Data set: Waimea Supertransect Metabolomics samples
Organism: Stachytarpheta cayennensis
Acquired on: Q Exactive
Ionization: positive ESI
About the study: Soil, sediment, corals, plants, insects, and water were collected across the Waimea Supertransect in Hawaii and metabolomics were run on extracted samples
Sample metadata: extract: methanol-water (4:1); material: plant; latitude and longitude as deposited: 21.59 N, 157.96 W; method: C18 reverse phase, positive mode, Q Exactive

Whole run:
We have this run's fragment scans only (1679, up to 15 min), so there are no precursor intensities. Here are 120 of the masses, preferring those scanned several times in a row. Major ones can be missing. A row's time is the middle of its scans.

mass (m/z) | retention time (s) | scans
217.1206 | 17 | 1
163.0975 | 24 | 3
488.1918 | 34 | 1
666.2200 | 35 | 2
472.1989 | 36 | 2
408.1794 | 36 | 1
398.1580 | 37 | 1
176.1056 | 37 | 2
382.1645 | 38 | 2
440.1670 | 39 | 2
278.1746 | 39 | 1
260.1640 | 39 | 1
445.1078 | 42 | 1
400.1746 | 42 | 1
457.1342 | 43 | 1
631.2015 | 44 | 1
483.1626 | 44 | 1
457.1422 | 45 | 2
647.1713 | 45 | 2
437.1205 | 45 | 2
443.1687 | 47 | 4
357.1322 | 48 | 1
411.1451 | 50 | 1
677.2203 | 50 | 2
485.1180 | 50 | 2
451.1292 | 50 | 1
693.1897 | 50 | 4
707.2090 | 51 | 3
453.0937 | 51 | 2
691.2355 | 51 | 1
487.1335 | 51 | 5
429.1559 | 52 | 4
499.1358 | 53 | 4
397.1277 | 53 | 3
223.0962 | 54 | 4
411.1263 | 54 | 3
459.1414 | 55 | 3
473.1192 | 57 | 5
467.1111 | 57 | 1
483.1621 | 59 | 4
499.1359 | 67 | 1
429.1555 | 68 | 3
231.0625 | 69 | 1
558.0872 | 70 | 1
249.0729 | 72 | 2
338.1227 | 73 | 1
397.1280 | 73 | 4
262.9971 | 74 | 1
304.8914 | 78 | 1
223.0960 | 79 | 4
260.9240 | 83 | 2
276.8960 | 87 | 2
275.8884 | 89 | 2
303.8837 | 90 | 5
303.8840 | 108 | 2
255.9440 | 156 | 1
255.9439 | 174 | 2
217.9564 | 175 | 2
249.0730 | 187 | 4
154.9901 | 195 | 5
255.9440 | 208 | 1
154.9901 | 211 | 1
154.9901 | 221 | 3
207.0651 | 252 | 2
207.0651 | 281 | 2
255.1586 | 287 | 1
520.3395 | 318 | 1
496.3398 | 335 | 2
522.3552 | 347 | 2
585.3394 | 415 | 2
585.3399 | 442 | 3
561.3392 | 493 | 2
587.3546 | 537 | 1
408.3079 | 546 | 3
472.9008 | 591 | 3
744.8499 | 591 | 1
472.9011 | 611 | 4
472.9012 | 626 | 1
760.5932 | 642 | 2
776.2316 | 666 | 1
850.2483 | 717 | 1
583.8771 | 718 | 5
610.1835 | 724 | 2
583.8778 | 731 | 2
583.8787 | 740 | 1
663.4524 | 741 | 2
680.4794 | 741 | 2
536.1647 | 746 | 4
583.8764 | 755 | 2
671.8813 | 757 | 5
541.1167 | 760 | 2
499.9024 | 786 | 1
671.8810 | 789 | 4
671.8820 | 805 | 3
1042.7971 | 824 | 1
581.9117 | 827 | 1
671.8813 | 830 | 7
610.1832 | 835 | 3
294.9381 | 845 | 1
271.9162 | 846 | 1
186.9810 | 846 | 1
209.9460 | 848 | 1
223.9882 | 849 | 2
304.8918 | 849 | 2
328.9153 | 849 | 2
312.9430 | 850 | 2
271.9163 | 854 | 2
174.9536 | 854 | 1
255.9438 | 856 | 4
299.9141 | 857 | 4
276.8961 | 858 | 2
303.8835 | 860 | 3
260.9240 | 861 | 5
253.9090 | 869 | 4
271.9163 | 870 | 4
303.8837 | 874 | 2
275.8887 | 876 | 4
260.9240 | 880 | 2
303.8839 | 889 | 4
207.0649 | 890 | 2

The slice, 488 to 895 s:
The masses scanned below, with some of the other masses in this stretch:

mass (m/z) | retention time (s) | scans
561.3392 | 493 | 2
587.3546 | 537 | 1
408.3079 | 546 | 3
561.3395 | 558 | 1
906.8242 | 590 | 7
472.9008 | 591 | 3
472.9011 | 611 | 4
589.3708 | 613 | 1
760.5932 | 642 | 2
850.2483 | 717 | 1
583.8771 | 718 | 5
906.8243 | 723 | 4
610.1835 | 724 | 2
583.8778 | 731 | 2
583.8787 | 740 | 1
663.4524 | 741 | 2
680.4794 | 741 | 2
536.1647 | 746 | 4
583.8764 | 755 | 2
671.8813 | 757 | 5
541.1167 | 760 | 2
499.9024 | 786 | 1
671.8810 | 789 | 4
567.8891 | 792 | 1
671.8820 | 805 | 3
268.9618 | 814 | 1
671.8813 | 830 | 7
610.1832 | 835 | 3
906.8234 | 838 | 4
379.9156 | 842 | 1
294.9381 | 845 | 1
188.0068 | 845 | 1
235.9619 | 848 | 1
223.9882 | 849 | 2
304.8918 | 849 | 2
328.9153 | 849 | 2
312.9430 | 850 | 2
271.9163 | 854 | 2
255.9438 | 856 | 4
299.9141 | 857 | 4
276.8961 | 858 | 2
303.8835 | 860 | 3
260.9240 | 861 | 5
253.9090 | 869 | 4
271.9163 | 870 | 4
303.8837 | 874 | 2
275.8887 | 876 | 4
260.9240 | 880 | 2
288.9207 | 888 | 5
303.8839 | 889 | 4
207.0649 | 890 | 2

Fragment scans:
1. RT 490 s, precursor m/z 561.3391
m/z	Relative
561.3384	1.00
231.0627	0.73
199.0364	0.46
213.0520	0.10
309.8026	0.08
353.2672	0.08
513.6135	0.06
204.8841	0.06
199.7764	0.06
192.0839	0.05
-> Tentative composition C30H50NaO8+.
Fragment ions: 199.0364: C10H8NaO3+; 213.0520: C11H10NaO3+; 231.0627: C11H12NaO4+; 353.2672: C19H38NaO4+; 561.3384: C30H50NaO8+ precursor

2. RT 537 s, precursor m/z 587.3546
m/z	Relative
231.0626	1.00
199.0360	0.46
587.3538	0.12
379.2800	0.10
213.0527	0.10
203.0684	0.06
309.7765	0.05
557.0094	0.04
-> C32H52NaO8+; most likely C32H52O8 as [M+Na]+. No structure assigned.
Fragment ions: 199.0360: C10H8NaO3+; 203.0684: C10H12NaO3+; 213.0527: C11H10NaO3+; 231.0626: C11H12NaO4+; 587.3538: C32H52NaO8+ precursor

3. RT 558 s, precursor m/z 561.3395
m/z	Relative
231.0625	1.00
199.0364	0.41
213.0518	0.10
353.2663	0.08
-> Tentative composition C30H50NaO8+.
Fragment ions: 199.0364: C10H8NaO3+; 213.0518: C11H10NaO3+; 231.0625: C11H12NaO4+; 353.2663: C19H38NaO4+

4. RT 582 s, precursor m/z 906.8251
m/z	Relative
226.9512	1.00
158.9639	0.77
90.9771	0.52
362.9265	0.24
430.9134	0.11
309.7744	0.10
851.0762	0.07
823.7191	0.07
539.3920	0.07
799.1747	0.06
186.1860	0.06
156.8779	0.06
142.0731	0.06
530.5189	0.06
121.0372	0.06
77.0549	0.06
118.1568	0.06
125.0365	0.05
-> Likely salt cluster ion. This scan alone may not settle the call.

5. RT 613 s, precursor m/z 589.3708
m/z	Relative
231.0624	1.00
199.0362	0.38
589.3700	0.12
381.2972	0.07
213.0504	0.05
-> Tentative composition C32H54NaO8+.
Fragment ions: 199.0362: C10H8NaO3+; 231.0624: C11H12NaO4+; 381.2972: C21H42NaO4+; 589.3700: C32H54NaO8+ precursor

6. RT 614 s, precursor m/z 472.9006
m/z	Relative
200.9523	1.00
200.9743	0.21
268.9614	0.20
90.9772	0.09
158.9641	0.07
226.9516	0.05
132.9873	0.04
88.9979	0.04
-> Likely inorganic or metal-containing ion.

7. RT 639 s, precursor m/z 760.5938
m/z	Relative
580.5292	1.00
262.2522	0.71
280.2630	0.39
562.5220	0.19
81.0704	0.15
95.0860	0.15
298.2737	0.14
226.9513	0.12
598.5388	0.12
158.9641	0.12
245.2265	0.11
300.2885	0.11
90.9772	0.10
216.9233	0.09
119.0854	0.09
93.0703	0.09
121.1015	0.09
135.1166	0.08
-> C42H82NO10+; most likely C42H81NO10 as [M+H]+. No structure assigned.
Fragment ions: 81.0704: C6H9+; 93.0703: C7H9+; 95.0860: C7H11+; 119.0854: C9H11+; 121.1015: C9H13+; 135.1166: C10H15+; 245.2265: C18H29+; 280.2630: C18H34NO+; 298.2737: C18H36NO2+; 562.5220: C36H68NO3+ (loss of C6H14O7); 580.5292: C36H70NO4+ (loss of C6H12O6)

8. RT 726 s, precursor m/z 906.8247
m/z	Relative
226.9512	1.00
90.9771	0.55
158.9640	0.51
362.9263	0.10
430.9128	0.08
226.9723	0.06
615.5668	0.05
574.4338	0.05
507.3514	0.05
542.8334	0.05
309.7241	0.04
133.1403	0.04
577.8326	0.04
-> Likely salt cluster ion. This scan alone may not settle the call.

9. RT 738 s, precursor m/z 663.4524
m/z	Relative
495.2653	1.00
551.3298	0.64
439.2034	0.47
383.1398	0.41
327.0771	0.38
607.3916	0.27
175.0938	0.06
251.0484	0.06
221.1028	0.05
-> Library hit: Tris(2,4-di-tert-butylphenyl)phosphate; C42H63O4P; [M+H]+; CC(C)(C)c1ccc(OP(=O)(Oc2ccc(C(C)(C)C)cc2C(C)(C)C)Oc2ccc(C(C)(C)C)cc2C(C)(C)C)c(C(C)(C)C)c1.
Fragment ions: 439.2034: C26H32O4P+; 495.2653: C30H40O4P+ (loss of C12H24); 551.3298: C34H48O4P+ (loss of C8H16); 607.3916: C38H56O4P+ (loss of C4H8)

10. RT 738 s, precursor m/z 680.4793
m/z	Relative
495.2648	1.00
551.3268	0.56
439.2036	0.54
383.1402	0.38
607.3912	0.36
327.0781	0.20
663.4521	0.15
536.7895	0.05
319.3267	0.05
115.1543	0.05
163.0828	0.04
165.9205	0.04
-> Comes out with scan 9, and together they fit one molecule, C42H63O4P, as [M+H]+ there and [M+NH4]+ here. So this ion is probably C42H67NO4P+.

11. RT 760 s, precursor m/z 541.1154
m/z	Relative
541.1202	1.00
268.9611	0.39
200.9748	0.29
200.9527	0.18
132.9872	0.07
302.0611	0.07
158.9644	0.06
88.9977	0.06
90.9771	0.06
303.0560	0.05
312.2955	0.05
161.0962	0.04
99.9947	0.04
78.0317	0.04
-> Likely inorganic or metal-containing ion.

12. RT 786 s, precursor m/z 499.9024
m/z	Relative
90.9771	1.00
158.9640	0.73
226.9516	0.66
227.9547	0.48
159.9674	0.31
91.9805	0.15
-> Likely inorganic or metal-containing ion.

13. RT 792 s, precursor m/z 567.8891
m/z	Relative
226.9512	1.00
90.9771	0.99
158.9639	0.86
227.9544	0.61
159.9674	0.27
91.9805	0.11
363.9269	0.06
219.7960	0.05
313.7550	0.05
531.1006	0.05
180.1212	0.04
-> Likely inorganic or metal-containing ion.

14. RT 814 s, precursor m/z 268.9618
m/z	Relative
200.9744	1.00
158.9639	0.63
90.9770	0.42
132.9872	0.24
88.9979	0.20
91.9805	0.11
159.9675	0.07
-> Likely inorganic or metal-containing ion.

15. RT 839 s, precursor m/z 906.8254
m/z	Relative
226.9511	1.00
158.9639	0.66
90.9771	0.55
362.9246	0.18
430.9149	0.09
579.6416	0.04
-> Likely salt cluster ion. This scan alone may not settle the call.

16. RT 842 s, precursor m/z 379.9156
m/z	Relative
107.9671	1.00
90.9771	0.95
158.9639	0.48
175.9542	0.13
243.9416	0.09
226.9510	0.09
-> Likely inorganic or metal-containing ion.

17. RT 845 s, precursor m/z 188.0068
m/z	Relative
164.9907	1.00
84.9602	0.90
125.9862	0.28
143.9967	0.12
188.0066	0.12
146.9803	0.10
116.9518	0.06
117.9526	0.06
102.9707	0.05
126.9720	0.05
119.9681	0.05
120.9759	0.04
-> Likely inorganic or metal-containing ion.

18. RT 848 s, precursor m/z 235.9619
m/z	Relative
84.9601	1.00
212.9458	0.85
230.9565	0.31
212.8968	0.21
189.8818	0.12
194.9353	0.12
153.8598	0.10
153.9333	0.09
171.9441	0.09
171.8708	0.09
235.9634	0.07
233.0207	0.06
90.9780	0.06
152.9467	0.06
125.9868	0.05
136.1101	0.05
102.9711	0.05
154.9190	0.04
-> Likely inorganic or metal-containing ion.

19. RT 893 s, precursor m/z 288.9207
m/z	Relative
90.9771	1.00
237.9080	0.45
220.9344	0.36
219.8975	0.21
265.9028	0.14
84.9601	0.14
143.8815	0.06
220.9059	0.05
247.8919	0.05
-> Likely inorganic or metal-containing ion.

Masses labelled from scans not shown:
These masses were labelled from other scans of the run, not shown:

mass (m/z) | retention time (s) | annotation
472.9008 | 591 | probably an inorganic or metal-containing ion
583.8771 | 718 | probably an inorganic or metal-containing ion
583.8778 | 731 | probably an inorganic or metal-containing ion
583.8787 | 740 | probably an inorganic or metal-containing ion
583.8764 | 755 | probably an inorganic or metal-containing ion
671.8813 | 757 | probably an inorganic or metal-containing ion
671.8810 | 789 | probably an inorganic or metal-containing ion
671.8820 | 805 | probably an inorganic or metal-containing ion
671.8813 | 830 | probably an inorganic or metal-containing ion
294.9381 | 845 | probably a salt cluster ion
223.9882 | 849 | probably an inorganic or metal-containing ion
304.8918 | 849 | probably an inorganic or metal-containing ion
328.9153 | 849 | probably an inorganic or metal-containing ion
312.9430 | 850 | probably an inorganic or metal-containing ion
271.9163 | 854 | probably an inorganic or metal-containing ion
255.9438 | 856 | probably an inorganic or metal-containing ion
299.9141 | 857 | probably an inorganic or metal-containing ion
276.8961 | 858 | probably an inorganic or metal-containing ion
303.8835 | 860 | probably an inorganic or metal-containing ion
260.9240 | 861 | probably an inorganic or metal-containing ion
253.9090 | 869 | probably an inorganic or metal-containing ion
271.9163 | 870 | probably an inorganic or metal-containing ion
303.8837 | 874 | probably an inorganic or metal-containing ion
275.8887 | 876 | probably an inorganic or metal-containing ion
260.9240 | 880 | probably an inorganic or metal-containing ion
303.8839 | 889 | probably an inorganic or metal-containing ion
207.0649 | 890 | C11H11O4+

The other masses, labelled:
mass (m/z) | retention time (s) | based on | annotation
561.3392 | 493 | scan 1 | tentatively C30H50NaO8+
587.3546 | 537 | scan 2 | probably C32H52O8 [M+Na]+
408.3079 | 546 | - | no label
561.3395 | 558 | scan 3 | tentatively C30H50NaO8+
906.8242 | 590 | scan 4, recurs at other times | probably a salt cluster ion (perhaps background, or a peak's tail)
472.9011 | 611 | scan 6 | probably an inorganic or metal-containing ion
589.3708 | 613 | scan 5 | tentatively C32H54NaO8+
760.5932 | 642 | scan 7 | probably C42H81NO10 [M+H]+
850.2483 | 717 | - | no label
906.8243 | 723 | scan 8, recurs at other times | probably a salt cluster ion (perhaps background, or a peak's tail)
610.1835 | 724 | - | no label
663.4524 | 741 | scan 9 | putatively Tris(2,4-di-tert-butylphenyl)phosphate, C42H63O4P [M+H]+, usually a lab contaminant
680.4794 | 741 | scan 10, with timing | probably [M+NH4]+ of the molecule that gives 663.4524 (putatively Tris(2,4-di-tert-butylphenyl)phosphate), usually a lab contaminant
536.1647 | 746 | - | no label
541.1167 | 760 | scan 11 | probably an inorganic or metal-containing ion
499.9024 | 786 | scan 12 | probably an inorganic or metal-containing ion
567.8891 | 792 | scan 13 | probably an inorganic or metal-containing ion
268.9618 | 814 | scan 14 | probably an inorganic or metal-containing ion
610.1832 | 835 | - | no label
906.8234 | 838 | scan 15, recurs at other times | probably a salt cluster ion (perhaps background, or a peak's tail)
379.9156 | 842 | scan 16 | probably an inorganic or metal-containing ion
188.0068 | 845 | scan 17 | probably an inorganic or metal-containing ion
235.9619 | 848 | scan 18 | probably an inorganic or metal-containing ion
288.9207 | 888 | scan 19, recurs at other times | probably an inorganic or metal-containing ion (perhaps background, or a peak's tail)

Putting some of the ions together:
- At 741 s, 2 masses probably come from one molecule, putatively Tris(2,4-di-tert-butylphenyl)phosphate (C42H63O4P), usually a lab contaminant: 663.4524 [M+H]+ and 680.4794 [M+NH4]+.